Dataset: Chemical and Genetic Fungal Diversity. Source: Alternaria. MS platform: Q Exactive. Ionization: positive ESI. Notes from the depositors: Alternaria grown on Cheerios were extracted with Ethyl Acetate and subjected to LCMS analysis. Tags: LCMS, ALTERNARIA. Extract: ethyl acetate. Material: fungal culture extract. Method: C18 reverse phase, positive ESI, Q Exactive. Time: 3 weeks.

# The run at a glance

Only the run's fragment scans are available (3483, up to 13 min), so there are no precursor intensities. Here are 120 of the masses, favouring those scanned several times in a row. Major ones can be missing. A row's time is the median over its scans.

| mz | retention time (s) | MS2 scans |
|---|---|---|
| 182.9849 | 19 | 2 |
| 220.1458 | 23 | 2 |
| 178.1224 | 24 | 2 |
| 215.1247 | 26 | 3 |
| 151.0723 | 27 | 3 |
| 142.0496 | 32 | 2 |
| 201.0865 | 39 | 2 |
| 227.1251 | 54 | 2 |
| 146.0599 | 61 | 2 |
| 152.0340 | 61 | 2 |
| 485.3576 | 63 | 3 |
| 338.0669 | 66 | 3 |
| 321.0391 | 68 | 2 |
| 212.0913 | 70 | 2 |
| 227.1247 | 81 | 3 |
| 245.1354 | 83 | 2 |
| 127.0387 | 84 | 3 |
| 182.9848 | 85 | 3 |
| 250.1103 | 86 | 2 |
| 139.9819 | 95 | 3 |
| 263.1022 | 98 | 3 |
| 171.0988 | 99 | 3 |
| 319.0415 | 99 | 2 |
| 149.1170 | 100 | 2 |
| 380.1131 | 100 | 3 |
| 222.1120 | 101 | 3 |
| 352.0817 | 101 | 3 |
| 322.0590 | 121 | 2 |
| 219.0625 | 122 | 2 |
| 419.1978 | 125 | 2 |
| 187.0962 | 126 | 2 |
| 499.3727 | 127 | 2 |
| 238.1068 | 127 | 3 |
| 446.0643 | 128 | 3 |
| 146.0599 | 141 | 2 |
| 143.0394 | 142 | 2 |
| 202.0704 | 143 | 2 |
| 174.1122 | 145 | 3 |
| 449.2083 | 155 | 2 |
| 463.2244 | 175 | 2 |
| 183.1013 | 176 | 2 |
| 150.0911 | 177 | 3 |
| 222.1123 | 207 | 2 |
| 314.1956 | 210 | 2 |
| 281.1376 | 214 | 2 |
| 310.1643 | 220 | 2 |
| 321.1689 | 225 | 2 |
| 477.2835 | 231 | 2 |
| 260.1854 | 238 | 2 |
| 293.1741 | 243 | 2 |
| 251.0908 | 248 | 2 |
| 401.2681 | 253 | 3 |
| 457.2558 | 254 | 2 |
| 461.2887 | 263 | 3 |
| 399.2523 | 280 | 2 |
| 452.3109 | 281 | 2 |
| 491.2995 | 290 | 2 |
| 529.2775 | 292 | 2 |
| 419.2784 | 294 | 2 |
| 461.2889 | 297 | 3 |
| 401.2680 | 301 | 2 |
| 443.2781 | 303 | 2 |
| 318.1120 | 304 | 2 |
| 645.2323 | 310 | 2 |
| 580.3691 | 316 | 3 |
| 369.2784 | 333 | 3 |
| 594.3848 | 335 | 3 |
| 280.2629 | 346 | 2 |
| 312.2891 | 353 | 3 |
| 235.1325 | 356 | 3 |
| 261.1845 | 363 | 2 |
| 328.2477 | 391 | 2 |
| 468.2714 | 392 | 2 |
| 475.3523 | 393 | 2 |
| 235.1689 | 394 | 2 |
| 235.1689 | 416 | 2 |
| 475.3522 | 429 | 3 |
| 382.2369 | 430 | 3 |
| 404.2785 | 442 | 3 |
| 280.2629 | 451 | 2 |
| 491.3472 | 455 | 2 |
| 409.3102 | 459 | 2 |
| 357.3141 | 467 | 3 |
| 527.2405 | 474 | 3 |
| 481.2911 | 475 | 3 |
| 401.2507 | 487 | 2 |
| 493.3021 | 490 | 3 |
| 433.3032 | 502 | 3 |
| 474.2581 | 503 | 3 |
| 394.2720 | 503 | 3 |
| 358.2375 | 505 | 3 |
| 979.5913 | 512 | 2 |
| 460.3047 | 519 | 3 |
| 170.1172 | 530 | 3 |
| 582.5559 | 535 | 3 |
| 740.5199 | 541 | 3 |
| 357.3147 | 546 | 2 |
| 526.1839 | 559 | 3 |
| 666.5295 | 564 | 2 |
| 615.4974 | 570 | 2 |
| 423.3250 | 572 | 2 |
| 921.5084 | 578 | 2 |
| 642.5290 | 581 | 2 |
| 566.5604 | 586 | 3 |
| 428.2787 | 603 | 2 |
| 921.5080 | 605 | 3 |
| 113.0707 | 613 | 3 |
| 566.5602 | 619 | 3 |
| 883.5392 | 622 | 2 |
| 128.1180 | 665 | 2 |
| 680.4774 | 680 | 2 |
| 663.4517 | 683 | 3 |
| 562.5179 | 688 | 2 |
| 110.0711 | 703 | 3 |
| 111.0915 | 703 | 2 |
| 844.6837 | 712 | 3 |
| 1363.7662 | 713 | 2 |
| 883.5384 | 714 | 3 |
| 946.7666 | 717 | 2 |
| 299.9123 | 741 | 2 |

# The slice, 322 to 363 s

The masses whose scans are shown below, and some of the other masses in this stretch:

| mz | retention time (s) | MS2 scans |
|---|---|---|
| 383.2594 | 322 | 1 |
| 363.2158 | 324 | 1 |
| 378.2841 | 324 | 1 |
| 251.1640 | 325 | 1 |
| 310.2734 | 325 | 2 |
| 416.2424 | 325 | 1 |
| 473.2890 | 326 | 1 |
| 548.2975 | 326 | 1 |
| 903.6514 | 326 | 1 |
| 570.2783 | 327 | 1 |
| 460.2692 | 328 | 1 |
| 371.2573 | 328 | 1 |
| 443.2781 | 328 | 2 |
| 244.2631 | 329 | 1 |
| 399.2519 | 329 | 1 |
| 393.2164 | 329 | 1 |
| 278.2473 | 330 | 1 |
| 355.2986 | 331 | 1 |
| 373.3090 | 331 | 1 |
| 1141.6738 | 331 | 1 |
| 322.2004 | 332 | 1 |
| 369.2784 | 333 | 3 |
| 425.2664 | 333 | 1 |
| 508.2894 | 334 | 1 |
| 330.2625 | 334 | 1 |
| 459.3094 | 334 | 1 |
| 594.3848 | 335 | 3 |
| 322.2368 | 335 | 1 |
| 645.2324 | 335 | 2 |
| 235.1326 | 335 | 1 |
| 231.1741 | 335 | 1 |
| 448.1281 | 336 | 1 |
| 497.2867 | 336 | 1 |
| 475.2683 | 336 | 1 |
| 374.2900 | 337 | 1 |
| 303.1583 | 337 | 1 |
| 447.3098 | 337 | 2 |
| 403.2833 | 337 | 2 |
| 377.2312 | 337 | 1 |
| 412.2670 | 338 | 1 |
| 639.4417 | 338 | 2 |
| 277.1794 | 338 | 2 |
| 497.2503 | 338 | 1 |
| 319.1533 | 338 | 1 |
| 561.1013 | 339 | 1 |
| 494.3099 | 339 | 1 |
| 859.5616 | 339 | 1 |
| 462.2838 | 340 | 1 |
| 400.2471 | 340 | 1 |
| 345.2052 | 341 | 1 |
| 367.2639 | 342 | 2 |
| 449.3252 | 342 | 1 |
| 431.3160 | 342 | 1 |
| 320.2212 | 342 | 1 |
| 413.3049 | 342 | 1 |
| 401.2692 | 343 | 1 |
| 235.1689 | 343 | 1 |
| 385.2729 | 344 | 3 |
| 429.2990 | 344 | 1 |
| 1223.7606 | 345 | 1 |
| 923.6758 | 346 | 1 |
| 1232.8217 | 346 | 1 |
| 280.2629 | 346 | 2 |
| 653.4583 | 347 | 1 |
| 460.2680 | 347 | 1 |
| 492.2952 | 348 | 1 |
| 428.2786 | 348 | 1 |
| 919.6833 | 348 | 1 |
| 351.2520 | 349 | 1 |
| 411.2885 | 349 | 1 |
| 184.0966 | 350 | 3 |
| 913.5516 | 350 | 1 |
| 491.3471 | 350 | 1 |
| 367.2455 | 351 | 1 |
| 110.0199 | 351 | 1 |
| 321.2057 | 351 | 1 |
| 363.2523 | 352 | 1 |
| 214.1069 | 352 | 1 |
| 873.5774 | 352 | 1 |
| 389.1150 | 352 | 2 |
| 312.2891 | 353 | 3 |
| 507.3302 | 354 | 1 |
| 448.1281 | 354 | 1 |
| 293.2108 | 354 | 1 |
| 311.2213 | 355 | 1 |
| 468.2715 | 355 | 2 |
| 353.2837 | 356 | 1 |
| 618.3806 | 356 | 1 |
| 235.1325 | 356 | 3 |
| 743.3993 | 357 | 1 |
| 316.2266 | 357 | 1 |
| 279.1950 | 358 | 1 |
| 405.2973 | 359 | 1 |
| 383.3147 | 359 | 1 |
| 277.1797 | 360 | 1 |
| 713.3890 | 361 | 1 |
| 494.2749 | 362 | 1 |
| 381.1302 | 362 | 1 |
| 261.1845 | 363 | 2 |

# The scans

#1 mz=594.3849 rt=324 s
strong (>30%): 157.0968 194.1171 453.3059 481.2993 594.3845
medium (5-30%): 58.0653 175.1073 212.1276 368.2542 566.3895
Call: Ion C30H52N5O7+, likely [M+H]+ of C30H51N5O7; structure open. Confidence 1.00. Likely class: Peptidomimetics.
Fragment ions:
58.0653 C3H8N+
157.0968 C7H13N2O2+
175.1073 C7H15N2O3+
194.1171 C11H16NO2+
212.1276 C11H18NO3+
368.2542 C19H34N3O4+
453.3059 C23H41N4O5+ loss of C7H11NO2
566.3895 C29H52N5O6+ loss of CO
594.3845 C30H52N5O7+ (precursor)
Structure candidates for C30H51N5O7 [M+H]+, most likely first:
Destruxin B, CCC(C)C1N=C(O)C2CCCN2C(=O)C(CC(C)C)OC(=O)CCN=C(O)C(C)N(C)C(=O)C(C(C)C)N(C)C1=O (0.11)
Bursaphelocide-B, CCC(C)C1N=C(O)C2CCCN2C(=O)C(C(C)CC)OC(=O)CCN=C(O)C(C)N(C)C(=O)C(C(C)C)N(C)C1=O (0.04)
not listed (0.85)

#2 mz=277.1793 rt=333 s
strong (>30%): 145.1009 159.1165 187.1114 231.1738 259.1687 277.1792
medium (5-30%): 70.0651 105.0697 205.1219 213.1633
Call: The ion is best explained as C17H25O3+.
Fragment ions:
105.0697 C8H9+ loss of C9H16O3
145.1009 C11H13+ loss of C6H12O3
159.1165 C12H15+ loss of C5H10O3
187.1114 C13H15O+ loss of C4H10O2
205.1219 C13H17O2+ loss of C4H8O
213.1633 C16H21+ loss of CH2O2 + H2O
231.1738 C16H23O+ loss of CH2O2
259.1687 C17H23O2+ loss of H2O
277.1792 C17H25O3+ (precursor)

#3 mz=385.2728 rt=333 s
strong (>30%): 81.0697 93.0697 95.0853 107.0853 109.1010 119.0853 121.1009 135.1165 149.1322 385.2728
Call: Composition C25H37O3+; not identified further. Confidence 1.00.
Fragment ions:
81.0697 C6H9+
93.0697 C7H9+
95.0853 C7H11+
107.0853 C8H11+
109.1010 C8H13+
119.0853 C9H11+
135.1165 C10H15+
149.1322 C11H17+
385.2728 C25H37O3+ (precursor)

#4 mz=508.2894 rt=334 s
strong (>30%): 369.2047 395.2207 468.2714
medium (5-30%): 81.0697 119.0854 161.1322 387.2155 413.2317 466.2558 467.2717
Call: Ion C27H42NO8+, likely [M+NH4]+ of C27H38O8; structure open. Confidence 0.96.
Fragment ions:
81.0697 C6H9+
119.0854 C9H11+
161.1322 C12H17+
387.2155 C23H31O5+ loss of C4H11NO3
395.2207 C25H31O4+
413.2317 C25H33O5+
466.2558 C25H38O8+•
468.2714 C25H40O8+•

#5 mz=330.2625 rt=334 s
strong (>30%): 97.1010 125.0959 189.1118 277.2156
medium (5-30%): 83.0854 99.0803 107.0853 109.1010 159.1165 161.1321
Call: Ion C18H36NO4+, likely [M+NH4]+ of C18H32O4; structure open. Confidence 0.97. Likely class: Fatty Acyls.
Fragment ions:
83.0854 C6H11+
97.1010 C7H13+
99.0803 C6H11O+
107.0853 C8H11+
109.1010 C8H13+
125.0959 C8H13O+
159.1165 C12H15+
161.1321 C12H17+
189.1118 C9H17O4+ loss of C9H19N
277.2156 C18H29O2+ loss of 2 H2O + NH3

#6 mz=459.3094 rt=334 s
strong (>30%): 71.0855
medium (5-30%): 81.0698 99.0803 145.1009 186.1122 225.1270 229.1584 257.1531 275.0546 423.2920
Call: Composition C28H43O5+; not identified further. Confidence 0.99.
Fragment ions:
71.0855 C5H11+
81.0698 C6H9+
99.0803 C6H11O+
145.1009 C11H13+
225.1270 C16H17O+
229.1584 C16H21O+
257.1531 C17H21O2+

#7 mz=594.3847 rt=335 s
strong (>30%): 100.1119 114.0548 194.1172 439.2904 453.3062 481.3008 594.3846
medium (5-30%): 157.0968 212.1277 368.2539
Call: Composition C30H52N5O7+; not identified further. Confidence 1.00. Likely class: Peptidomimetics.
Fragment ions:
100.1119 C6H14N+
114.0548 C5H8NO2+
157.0968 C7H13N2O2+
194.1172 C11H16NO2+
212.1277 C11H18NO3+
368.2539 C19H34N3O4+
439.2904 C22H39N4O5+ loss of C8H13NO2
453.3062 C23H41N4O5+ loss of C7H11NO2
481.3008 C24H41N4O6+ loss of C6H11NO
594.3846 C30H52N5O7+ (precursor)

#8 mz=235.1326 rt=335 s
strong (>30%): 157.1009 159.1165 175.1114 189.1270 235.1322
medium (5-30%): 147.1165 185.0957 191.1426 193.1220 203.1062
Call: Composition C14H19O3+; not identified further. Confidence 1.00. Likely class: Pyrans.
Fragment ions:
147.1165 C11H15+ loss of C3H4O3
157.1009 C12H13+ loss of C2H6O3
159.1165 C12H15+ loss of C2H4O3
175.1114 C12H15O+ loss of C2H4O2
185.0957 C13H13O+
189.1270 C13H17O+ loss of CH2O2
191.1426 C13H19O+ loss of CO2
193.1220 C12H17O2+ loss of C2H2O
203.1062 C13H15O2+ loss of CH4O
235.1322 C14H19O3+ (precursor)

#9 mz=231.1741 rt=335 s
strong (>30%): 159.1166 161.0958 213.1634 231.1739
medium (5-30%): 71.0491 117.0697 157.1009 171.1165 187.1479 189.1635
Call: Composition C16H23O+; not identified further. Confidence 0.99.
Fragment ions:
71.0491 C4H7O+ loss of C12H16
117.0697 C9H9+ loss of C7H14O
157.1009 C12H13+ loss of C4H10O
159.1166 C12H15+ loss of C4H8O
161.0958 C11H13O+ loss of C5H10
171.1165 C13H15+ loss of C3H8O
187.1479 C14H19+ loss of C2H4O
189.1635 C14H21+ loss of C2H2O
213.1634 C16H21+ loss of H2O
231.1739 C16H23O+ (precursor)

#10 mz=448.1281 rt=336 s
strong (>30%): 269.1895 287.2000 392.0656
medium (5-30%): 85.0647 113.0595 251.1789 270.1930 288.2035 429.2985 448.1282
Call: Mass differences fit C4H8 to 392.0656. By mass alone: 113.0595 C6H9O2+, 85.0647 C5H9O+.

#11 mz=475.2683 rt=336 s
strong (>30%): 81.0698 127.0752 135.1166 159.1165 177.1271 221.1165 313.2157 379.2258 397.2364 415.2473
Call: Composition C27H39O7+; not identified further. Confidence 0.95.
Fragment ions:
81.0698 C6H9+
127.0752 C7H11O2+
135.1166 C10H15+
159.1165 C12H15+
177.1271 C12H17O+
221.1165 C13H17O3+
313.2157 C21H29O2+ loss of C6H10O5
379.2258 C25H31O3+
397.2364 C25H33O4+ loss of C2H6O3
415.2473 C25H35O5+ loss of C2H4O2

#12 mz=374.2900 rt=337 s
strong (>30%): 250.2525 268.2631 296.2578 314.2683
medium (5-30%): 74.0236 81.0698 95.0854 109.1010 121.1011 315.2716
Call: Ion C20H40NO5+, likely [M+H]+ of C20H39NO5; structure open. Confidence 0.94. Likely class: Carboxylic acids and derivatives.
Fragment ions:
74.0236 C2H4NO2+
81.0698 C6H9+
95.0854 C7H11+
109.1010 C8H13+
250.2525 C17H32N+ loss of C3H8O5
268.2631 C17H34NO+ loss of C3H6O4
296.2578 C18H34NO2+ loss of C2H6O3
314.2683 C18H36NO3+ loss of C2H4O2
Structure candidates for C20H39NO5 [M+H]+, most likely first:
CCCCCCCCCCCCCC(CC(O)C(N)C(=O)O)OC(C)=O (in silico) (0.12)
not listed (0.88)

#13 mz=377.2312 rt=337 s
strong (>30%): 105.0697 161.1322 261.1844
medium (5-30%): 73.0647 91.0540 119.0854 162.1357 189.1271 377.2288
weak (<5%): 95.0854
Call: Composition C22H33O5+; not identified further. Confidence 0.98. Likely class: Prenol lipids.
Fragment ions:
73.0647 C4H9O+
91.0540 C7H7+
95.0854 C7H11+
105.0697 C8H9+
119.0854 C9H11+
161.1322 C12H17+
189.1271 C13H17O+ loss of C9H16O4
261.1844 C17H25O2+ loss of C5H8O3
377.2288 C22H33O5+ (precursor)

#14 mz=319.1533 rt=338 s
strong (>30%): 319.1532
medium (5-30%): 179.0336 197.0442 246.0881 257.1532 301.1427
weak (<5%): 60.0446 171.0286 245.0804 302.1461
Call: Ion C18H23O5+, likely [M+H]+ of C18H22O5; structure open. Confidence 0.94.
Fragment ions:
171.0286 C7H7O5+ loss of C11H16
179.0336 C9H7O4+ loss of C9H16O
197.0442 C9H9O5+ loss of C9H14
245.0804 C14H13O4+ loss of C4H10O
246.0881 C14H14O4+•
257.1532 C17H21O2+ loss of CH2O3
301.1427 C18H21O4+ loss of H2O
319.1532 C18H23O5+ (precursor)

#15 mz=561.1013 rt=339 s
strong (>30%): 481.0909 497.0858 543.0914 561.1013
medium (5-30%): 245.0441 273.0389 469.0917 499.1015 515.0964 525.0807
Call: Composition C29H21O12+; not identified further. Confidence 0.99.
Fragment ions:
245.0441 C13H9O5+
273.0389 C14H9O6+
469.0917 C27H17O8+ loss of C2H4O4
481.0909 C28H17O8+ loss of CH4O4
497.0858 C28H17O9+ loss of CH2O2 + H2O
499.1015 C28H19O9+ loss of CH2O3
515.0964 C28H19O10+ loss of CH2O2
525.0807 C29H17O10+ loss of 2 H2O
543.0914 C29H19O11+ loss of H2O
561.1013 C29H21O12+ (precursor)

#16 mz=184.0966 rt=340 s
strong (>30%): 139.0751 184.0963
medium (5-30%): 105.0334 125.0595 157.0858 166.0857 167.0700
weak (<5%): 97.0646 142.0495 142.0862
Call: Ion C9H14NO3+, likely [M+H]+ of C9H13NO3; structure open. Confidence 0.91.
Fragment ions:
97.0646 C6H9O+ loss of C3H5NO2
105.0334 C7H5O+
125.0595 C7H9O2+ loss of C2H5NO
139.0751 C8H11O2+ loss of CH3NO
142.0495 C6H8NO3+ loss of C3H6
142.0862 C7H12NO2+ loss of C2H2O
157.0858 C8H13O3+ loss of HCN
166.0857 C9H12NO2+ loss of H2O
167.0700 C9H11O3+ loss of NH3
184.0963 C9H14NO3+ (precursor)
Structure candidates for C9H13NO3 [M+H]+, most likely first:
3-Aipta, CC(=O)C1=C(O)C(C(C)C)NC1=O (0.15)
not listed (0.85)

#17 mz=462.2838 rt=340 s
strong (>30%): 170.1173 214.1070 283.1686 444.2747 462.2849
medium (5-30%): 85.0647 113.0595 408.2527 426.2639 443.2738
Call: Ion formula probably C26H40NO6+. Confidence 0.77.
Fragment ions:
85.0647 C5H9O+
113.0595 C6H9O2+
170.1173 C9H16NO2+
214.1070 C10H16NO4+
283.1686 C19H23O2+ loss of C7H17NO4
408.2527 C26H34NO3+ loss of 3 H2O
426.2639 C26H36NO4+ loss of 2 H2O
444.2747 C26H38NO5+ loss of H2O
462.2849 C26H40NO6+ (precursor)

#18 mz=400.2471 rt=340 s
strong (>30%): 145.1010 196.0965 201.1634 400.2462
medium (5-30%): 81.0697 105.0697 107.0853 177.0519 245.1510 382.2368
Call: Formula C24H33NO4, ion [M+H]+. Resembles Altersetin (CC=CC=CC1C=CC2CC(C)CCC2C1(C)C(O)=C1C(=O)C(C(C)O)N=C1O) but not peak for peak; possibly an isomer. The isomer CC=CC=CC1C=CC2CC(C)CCC2C1(C)C(=O)c1c(O)[nH]c(C(C)O)c1O fits about as well. Class: Organoheterocyclic compounds / Pyrrolines.
Fragment ions:
81.0697 C6H9+
105.0697 C8H9+
107.0853 C8H11+
145.1010 C11H13+
196.0965 C10H14NO3+
201.1634 C15H21+ loss of C9H13NO4
382.2368 C24H32NO3+ loss of H2O
400.2462 C24H34NO4+ (precursor)

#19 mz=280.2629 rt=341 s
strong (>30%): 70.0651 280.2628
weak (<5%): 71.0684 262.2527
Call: Composition C18H34NO+; not identified further. Confidence 0.99.
Fragment ions:
70.0651 C4H8N+
280.2628 C18H34NO+ (precursor)

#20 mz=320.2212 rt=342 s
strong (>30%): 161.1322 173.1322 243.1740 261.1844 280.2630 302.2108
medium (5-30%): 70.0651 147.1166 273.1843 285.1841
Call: Composition C19H30NO3+; not identified further. Confidence 0.99.
Fragment ions:
70.0651 C4H8N+
147.1166 C11H15+ loss of C8H15NO3
161.1322 C12H17+ loss of C7H13NO3
173.1322 C13H17+ loss of C6H13NO3
243.1740 C17H23O+ loss of C2H7NO2
261.1844 C17H25O2+ loss of C2H5NO
273.1843 C18H25O2+ loss of CH5NO
285.1841 C19H25O2+ loss of H2O + NH3
302.2108 C19H28NO2+ loss of H2O

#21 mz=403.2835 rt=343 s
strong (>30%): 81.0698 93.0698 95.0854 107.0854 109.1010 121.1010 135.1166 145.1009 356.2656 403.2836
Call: [M+H]+ of C25H38O4; best candidate, uncertain: terpestacin, CC1=CCC2(C)C(=O)C(O)=C(C(C)CO)C2CC=C(C)C(O)CCC(C)=CCC1. Confidence 0.50.
Fragment ions:
81.0698 C6H9+
93.0698 C7H9+
95.0854 C7H11+
107.0854 C8H11+
109.1010 C8H13+
135.1166 C10H15+
145.1009 C11H13+
403.2836 C25H39O4+ (precursor)
Structure candidates for C25H38O4 [M+H]+, most likely first:
terpestacin, CC1=CCC2(C)C(=O)C(O)=C(C(C)CO)C2CC=C(C)C(O)CCC(C)=CCC1 (0.50)
not listed (0.50)

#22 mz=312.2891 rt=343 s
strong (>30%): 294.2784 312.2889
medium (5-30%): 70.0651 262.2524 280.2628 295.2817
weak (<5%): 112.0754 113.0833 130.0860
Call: Ion C19H38NO2+, likely [M+H]+ of C19H37NO2; structure open. Confidence 0.82.
Fragment ions:
70.0651 C4H8N+
262.2524 C18H32N+
280.2628 C18H34NO+ loss of CH4O
294.2784 C19H36NO+ loss of H2O
312.2889 C19H38NO2+ (precursor)

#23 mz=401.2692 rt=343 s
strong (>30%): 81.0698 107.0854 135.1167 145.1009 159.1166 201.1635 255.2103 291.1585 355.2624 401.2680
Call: Composition C25H37O4+; not identified further. Confidence 1.00.
Fragment ions:
81.0698 C6H9+
107.0854 C8H11+
135.1167 C10H15+
145.1009 C11H13+
159.1166 C12H15+
201.1635 C15H21+
255.2103 C19H27+ loss of C6H10O4
291.1585 C17H23O4+ loss of C8H14
355.2624 C24H35O2+ loss of CH2O2
401.2680 C25H37O4+ (precursor)

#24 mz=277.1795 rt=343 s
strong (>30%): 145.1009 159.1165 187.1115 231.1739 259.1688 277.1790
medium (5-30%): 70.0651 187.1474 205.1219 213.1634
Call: The ion is best explained as C17H25O3+.
Fragment ions:
145.1009 C11H13+ loss of C6H12O3
159.1165 C12H15+ loss of C5H10O3
187.1115 C13H15O+ loss of C4H10O2
187.1474 C14H19+ loss of C3H6O3
205.1219 C13H17O2+ loss of C4H8O
213.1634 C16H21+ loss of CH2O2 + H2O
231.1739 C16H23O+ loss of CH2O2
259.1688 C17H23O2+ loss of H2O
277.1790 C17H25O3+ (precursor)

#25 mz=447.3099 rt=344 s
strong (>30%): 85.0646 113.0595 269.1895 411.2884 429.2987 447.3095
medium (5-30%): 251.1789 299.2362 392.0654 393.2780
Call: Composition C27H43O5+; not identified further. Confidence 1.00. Likely class: Steroids and steroid derivatives.
Fragment ions:
85.0646 C5H9O+
113.0595 C6H9O2+
269.1895 C19H25O+ loss of C8H18O4
299.2362 C21H31O+ loss of C6H12O4
393.2780 C27H37O2+ loss of 3 H2O
411.2884 C27H39O3+ loss of 2 H2O
429.2987 C27H41O4+ loss of H2O
447.3095 C27H43O5+ (precursor)

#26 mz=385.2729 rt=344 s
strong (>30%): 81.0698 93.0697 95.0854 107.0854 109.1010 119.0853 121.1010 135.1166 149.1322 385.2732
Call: Composition C25H37O3+; not identified further. Confidence 1.00. Likely class: Prenol lipids.
Fragment ions:
81.0698 C6H9+
93.0697 C7H9+
95.0854 C7H11+
107.0854 C8H11+
109.1010 C8H13+
119.0853 C9H11+
135.1166 C10H15+
149.1322 C11H17+
385.2732 C25H37O3+ (precursor)

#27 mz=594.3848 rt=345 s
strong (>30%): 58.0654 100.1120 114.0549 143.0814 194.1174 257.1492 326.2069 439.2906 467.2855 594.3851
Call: Composition C30H52N5O7+; not identified further. Confidence 1.00. Likely class: Peptidomimetics.
Fragment ions:
58.0654 C3H8N+
100.1120 C6H14N+
114.0549 C5H8NO2+
143.0814 C6H11N2O2+
194.1174 C11H16NO2+
257.1492 C12H21N2O4+
326.2069 C16H28N3O4+
439.2906 C22H39N4O5+ loss of C8H13NO2
467.2855 C23H39N4O6+ loss of C7H13NO
594.3851 C30H52N5O7+ (precursor)

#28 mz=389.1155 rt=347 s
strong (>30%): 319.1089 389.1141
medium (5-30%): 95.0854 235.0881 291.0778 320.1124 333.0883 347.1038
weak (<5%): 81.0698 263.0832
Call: Ion C21H22ClO5+, likely [M+H]+ of C21H21ClO5; structure open. Confidence 0.78.
Fragment ions:
81.0698 C6H9+
95.0854 C7H11+
235.0881 C14H16ClO+ loss of C7H6O4
263.0832 C15H16ClO2+ loss of C6H6O3
291.0778 C16H16ClO3+ loss of C5H6O2
319.1089 C18H20ClO3+ loss of C3H2O2
333.0883 C18H18ClO4+ loss of C3H4O
347.1038 C19H20ClO4+ loss of C2H2O
389.1141 C21H22ClO5+ (precursor)

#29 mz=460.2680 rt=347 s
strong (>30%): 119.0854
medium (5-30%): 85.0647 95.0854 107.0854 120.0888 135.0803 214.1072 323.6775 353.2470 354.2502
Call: Ion formula probably C26H38NO6+. Confidence 0.63.
Fragment ions:
85.0647 C5H9O+
95.0854 C7H11+
107.0854 C8H11+
119.0854 C9H11+
135.0803 C9H11O+
214.1072 C10H16NO4+
353.2470 C24H33O2+ loss of C2H5NO4

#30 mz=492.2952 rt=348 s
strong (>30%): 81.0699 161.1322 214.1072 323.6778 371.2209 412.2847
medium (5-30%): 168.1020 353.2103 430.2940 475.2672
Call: Composition C27H42NO7+; not identified further. Confidence 0.99.
Fragment ions:
81.0699 C6H9+
161.1322 C12H17+
168.1020 C9H14NO2+
214.1072 C10H16NO4+
371.2209 C23H31O4+ loss of C4H11NO3
412.2847 C26H38NO3+ loss of CH4O4
430.2940 C26H40NO4+ loss of CH2O3
475.2672 C27H39O7+ loss of NH3

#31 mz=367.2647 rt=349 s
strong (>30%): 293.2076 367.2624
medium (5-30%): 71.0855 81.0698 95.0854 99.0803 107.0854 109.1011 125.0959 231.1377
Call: Ion formula probably C25H35O2+. Confidence 0.72.
Fragment ions:
71.0855 C5H11+
81.0698 C6H9+
95.0854 C7H11+
99.0803 C6H11O+
107.0854 C8H11+
109.1011 C8H13+
125.0959 C8H13O+
231.1377 C15H19O2+ loss of C10H16
367.2624 C25H35O2+ (precursor)

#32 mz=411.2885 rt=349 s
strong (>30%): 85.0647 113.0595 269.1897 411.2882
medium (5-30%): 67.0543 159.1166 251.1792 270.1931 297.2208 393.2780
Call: Composition C27H39O3+; not identified further. Confidence 1.00. Likely class: Steroids and steroid derivatives.
Fragment ions:
67.0543 C5H7+
85.0647 C5H9O+
113.0595 C6H9O2+
159.1166 C12H15+
251.1792 C19H23+ loss of C8H16O3
269.1897 C19H25O+ loss of C8H14O2
297.2208 C21H29O+ loss of C6H10O2
393.2780 C27H37O2+ loss of H2O
411.2882 C27H39O3+ (precursor)

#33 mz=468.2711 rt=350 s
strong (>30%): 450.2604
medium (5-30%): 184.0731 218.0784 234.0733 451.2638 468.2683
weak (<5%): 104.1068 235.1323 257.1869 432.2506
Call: Ion C26H39NNaO5+, likely [M+Na]+ of C26H39NO5; structure open. Confidence 0.87.
Fragment ions:
104.1068 C5H14NO+
218.0784 C10H13NNaO3+
234.0733 C10H13NNaO4+
235.1323 C14H19O3+
450.2604 C26H37NNaO4+ loss of H2O
468.2683 C26H39NNaO5+ (precursor)

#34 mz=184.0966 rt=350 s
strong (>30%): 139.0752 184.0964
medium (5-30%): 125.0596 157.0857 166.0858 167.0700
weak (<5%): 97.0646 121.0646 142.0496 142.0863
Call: Ion C9H14NO3+, likely [M+H]+ of C9H13NO3; structure open. Confidence 0.91.
Fragment ions:
97.0646 C6H9O+ loss of C3H5NO2
121.0646 C8H9O+ loss of CH5NO2
125.0596 C7H9O2+ loss of C2H5NO
139.0752 C8H11O2+ loss of CH3NO
142.0496 C6H8NO3+ loss of C3H6
142.0863 C7H12NO2+ loss of C2H2O
157.0857 C8H13O3+ loss of HCN
166.0858 C9H12NO2+ loss of H2O
167.0700 C9H11O3+ loss of NH3
184.0964 C9H14NO3+ (precursor)
Structure candidates for C9H13NO3 [M+H]+, most likely first:
3-Aipta, CC(=O)C1=C(O)C(C(C)C)NC1=O (0.15)
not listed (0.85)

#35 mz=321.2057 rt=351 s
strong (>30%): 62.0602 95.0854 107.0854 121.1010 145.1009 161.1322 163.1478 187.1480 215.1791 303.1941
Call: Ion C19H29O4+, likely [M+H]+ of C19H28O4; structure open. Confidence 0.87.
Fragment ions:
95.0854 C7H11+
107.0854 C8H11+
145.1009 C11H13+ loss of C8H16O4
161.1322 C12H17+ loss of C7H12O4
163.1478 C12H19+ loss of C7H10O4
187.1480 C14H19+ loss of C5H10O4
215.1791 C16H23+ loss of C3H6O4
303.1941 C19H27O3+ loss of H2O

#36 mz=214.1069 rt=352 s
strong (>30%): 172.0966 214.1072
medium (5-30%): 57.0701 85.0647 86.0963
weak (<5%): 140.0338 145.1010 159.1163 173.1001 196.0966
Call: Composition C10H16NO4+; not identified further. Confidence 1.00.
Fragment ions:
57.0701 C4H9+ loss of C6H7NO4
85.0647 C5H9O+ loss of C5H7NO3
86.0963 C5H12N+ loss of C5H4O4
172.0966 C8H14NO3+ loss of C2H2O
196.0966 C10H14NO3+ loss of H2O
214.1072 C10H16NO4+ (precursor)

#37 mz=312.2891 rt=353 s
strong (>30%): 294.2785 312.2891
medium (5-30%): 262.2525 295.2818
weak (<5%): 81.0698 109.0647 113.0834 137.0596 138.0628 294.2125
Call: Composition C19H38NO2+; not identified further. Confidence 1.00.
Fragment ions:
262.2525 C18H32N+
294.2785 C19H36NO+ loss of H2O
312.2891 C19H38NO2+ (precursor)

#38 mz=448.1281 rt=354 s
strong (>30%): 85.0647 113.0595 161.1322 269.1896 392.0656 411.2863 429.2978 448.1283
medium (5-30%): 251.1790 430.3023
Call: Mass differences fit C4H8 to 392.0656. By mass alone: 161.1322 C12H17+, 113.0595 C6H9O2+, 85.0647 C5H9O+. Tentative formulas, best first: C18H28NO8P2+ 0.13.

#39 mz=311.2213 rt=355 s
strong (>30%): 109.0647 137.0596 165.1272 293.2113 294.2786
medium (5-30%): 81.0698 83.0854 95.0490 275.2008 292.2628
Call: Ion C18H31O4+, likely [M+H]+ of C18H30O4; structure open. Confidence 0.83.
Fragment ions:
81.0698 C6H9+
83.0854 C6H11+
95.0490 C6H7O+
109.0647 C7H9O+
137.0596 C8H9O2+ loss of C10H22O2
165.1272 C11H17O+ loss of C7H14O3
275.2008 C18H27O2+ loss of 2 H2O
293.2113 C18H29O3+ loss of H2O

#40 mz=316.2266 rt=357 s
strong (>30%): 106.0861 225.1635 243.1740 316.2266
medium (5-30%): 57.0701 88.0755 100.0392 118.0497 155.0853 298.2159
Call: Composition C20H30NO2+; not identified further. Confidence 0.97.
Fragment ions:
57.0701 C4H9+
88.0755 C4H10NO+
100.0392 C4H6NO2+
106.0861 C4H12NO2+
155.0853 C12H11+ loss of C8H19NO2
225.1635 C17H21+ loss of C3H9NO2
243.1740 C17H23O+ loss of C3H7NO
298.2159 C20H28NO+ loss of H2O
316.2266 C20H30NO2+ (precursor)

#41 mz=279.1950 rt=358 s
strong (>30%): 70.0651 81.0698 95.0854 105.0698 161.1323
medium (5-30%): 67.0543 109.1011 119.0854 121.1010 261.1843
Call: Mass differences fit H2O to 261.1843. By mass alone: 161.1323 C12H17+, 119.0854 C9H11+, 109.1011 C8H13+, 105.0698 C8H9+, 95.0854 C7H11+, 81.0698 C6H9+, 70.0651 C4H8N+, 67.0543 C5H7+. Often a marker: 70.0651 (proline immonium); isomers are possible.

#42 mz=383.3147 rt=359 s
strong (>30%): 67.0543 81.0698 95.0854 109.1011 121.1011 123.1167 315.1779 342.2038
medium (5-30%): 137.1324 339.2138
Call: Ion formula probably C23H43O4+. Confidence 0.82.
Fragment ions:
67.0543 C5H7+
81.0698 C6H9+
95.0854 C7H11+
109.1011 C8H13+
123.1167 C9H15+
137.1324 C10H17+

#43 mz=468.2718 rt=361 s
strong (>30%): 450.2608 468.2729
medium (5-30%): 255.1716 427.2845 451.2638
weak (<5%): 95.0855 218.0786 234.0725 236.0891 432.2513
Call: Ion C26H39NNaO5+, likely [M+Na]+ of C26H39NO5; structure open. Confidence 0.95.
Fragment ions:
95.0855 C7H11+
218.0786 C10H13NNaO3+
234.0725 C10H13NNaO4+
236.0891 C10H15NNaO4+
255.1716 C16H24NaO+
450.2608 C26H37NNaO4+ loss of H2O
468.2729 C26H39NNaO5+ (precursor)

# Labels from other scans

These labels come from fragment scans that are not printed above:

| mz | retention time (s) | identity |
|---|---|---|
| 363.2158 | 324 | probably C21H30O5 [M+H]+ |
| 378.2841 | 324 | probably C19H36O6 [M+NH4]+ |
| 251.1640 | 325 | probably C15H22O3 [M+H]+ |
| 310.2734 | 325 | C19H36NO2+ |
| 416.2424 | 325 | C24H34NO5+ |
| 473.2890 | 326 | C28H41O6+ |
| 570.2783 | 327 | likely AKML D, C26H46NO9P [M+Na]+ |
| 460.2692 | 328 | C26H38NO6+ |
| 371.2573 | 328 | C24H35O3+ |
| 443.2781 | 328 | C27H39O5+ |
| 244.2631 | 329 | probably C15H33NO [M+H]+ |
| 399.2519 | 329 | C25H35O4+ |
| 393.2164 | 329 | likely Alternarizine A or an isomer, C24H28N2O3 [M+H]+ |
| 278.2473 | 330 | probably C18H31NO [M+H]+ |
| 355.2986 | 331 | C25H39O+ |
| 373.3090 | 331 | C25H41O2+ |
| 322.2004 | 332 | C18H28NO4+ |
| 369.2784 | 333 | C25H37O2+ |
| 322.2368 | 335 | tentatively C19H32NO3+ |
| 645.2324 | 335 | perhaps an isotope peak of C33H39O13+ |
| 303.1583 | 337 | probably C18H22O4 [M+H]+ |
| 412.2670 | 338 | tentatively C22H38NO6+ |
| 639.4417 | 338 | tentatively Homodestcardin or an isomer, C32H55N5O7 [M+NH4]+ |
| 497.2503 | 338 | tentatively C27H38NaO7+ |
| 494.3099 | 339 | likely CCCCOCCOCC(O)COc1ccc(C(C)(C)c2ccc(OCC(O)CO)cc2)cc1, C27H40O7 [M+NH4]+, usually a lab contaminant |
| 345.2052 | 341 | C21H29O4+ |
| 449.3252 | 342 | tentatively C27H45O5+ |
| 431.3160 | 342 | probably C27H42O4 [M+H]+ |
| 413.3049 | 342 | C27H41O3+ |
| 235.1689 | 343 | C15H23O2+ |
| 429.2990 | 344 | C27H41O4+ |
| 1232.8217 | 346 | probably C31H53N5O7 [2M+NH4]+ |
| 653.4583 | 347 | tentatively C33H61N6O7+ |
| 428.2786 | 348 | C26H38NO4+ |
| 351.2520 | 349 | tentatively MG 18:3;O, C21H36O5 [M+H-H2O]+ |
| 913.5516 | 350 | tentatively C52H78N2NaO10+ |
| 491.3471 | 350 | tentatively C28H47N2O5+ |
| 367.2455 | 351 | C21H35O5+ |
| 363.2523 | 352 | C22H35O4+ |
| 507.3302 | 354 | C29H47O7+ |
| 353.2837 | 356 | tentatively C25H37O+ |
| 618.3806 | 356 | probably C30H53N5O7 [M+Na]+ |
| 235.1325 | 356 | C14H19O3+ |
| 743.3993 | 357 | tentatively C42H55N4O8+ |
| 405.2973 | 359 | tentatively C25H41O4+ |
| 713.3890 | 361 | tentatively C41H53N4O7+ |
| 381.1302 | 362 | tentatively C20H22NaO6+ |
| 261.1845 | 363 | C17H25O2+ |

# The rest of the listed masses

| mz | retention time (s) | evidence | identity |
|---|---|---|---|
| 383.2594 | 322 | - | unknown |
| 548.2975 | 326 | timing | probably [M+H]+ of the molecule that gives 570.2783 (likely AKML D) |
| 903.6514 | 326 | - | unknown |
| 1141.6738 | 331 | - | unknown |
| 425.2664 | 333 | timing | probably [M+Na]+ of the molecule that gives 403.2833 (tentatively terpestacin) |
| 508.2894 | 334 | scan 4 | probably C27H38O8 [M+NH4]+ |
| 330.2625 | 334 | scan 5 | probably C18H32O4 [M+NH4]+ |
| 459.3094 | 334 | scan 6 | C28H43O5+ |
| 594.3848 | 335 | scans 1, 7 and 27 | probably C30H51N5O7 [M+H]+ |
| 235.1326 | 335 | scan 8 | C14H19O3+ |
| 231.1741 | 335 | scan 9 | C16H23O+ |
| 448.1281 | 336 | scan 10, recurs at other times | unknown (perhaps background, or a peak's tail) |
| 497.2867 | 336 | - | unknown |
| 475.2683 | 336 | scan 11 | C27H39O7+ |
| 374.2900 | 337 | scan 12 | probably C20H39NO5 [M+H]+ |
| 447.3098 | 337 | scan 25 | C27H43O5+ |
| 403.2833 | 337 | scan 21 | tentatively terpestacin, C25H38O4 [M+H]+ |
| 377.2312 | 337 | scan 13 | C22H33O5+ |
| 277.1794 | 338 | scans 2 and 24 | C17H25O3+ |
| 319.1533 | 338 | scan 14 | probably C18H22O5 [M+H]+ |
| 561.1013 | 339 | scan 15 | C29H21O12+ |
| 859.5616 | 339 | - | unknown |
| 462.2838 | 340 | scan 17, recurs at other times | tentatively C26H40NO6+ (perhaps background, or a peak's tail) |
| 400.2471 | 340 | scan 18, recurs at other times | tentatively Altersetin or an isomer, C24H33NO4 [M+H]+ (perhaps background, or a peak's tail) |
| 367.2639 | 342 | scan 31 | tentatively C25H35O2+ |
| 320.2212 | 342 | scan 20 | C19H30NO3+ |
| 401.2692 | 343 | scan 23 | C25H37O4+ |
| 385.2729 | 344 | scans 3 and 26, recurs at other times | C25H37O3+ (perhaps background, or a peak's tail) |
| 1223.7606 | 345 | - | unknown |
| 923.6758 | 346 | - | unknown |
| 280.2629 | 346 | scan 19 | C18H34NO+ |
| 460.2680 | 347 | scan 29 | tentatively C26H38NO6+ |
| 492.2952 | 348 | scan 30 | C27H42NO7+ |
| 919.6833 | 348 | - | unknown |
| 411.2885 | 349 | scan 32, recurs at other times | C27H39O3+ (perhaps background, or a peak's tail) |
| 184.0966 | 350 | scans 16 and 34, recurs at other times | probably C9H13NO3 [M+H]+ (perhaps background, or a peak's tail) |
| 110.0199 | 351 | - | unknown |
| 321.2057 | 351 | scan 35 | probably C19H28O4 [M+H]+ |
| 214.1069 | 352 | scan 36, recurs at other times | C10H16NO4+ (perhaps background, or a peak's tail) |
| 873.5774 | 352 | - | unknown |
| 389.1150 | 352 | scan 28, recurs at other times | probably C21H21ClO5 [M+H]+ (perhaps background, or a peak's tail) |
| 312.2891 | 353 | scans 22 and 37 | probably C19H37NO2 [M+H]+ |
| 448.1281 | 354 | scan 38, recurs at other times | unknown (perhaps background, or a peak's tail) |
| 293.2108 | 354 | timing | probably [M+H-H2O]+ of the molecule that gives 311.2213 (C18H30O4) |
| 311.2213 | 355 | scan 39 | probably C18H30O4 [M+H]+ |
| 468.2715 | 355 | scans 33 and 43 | probably C26H39NO5 [M+Na]+ |
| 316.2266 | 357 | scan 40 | C20H30NO2+ |
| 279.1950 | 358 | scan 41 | unknown |
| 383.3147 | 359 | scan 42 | tentatively C23H43O4+ |
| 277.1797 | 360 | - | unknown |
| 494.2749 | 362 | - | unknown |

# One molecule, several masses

- At 327 s, 2 masses probably come from one molecule, likely AKML D (C26H46NO9P): 570.2783 [M+Na]+ and 548.2975 [M+H]+.
- At 337 s, 2 masses probably come from one molecule, tentatively terpestacin (C25H38O4): 403.2833 [M+H]+ and 425.2664 [M+Na]+.
- At 355 s, 2 masses probably come from one molecule, C18H30O4: 311.2213 [M+H]+ and 293.2108 [M+H-H2O]+.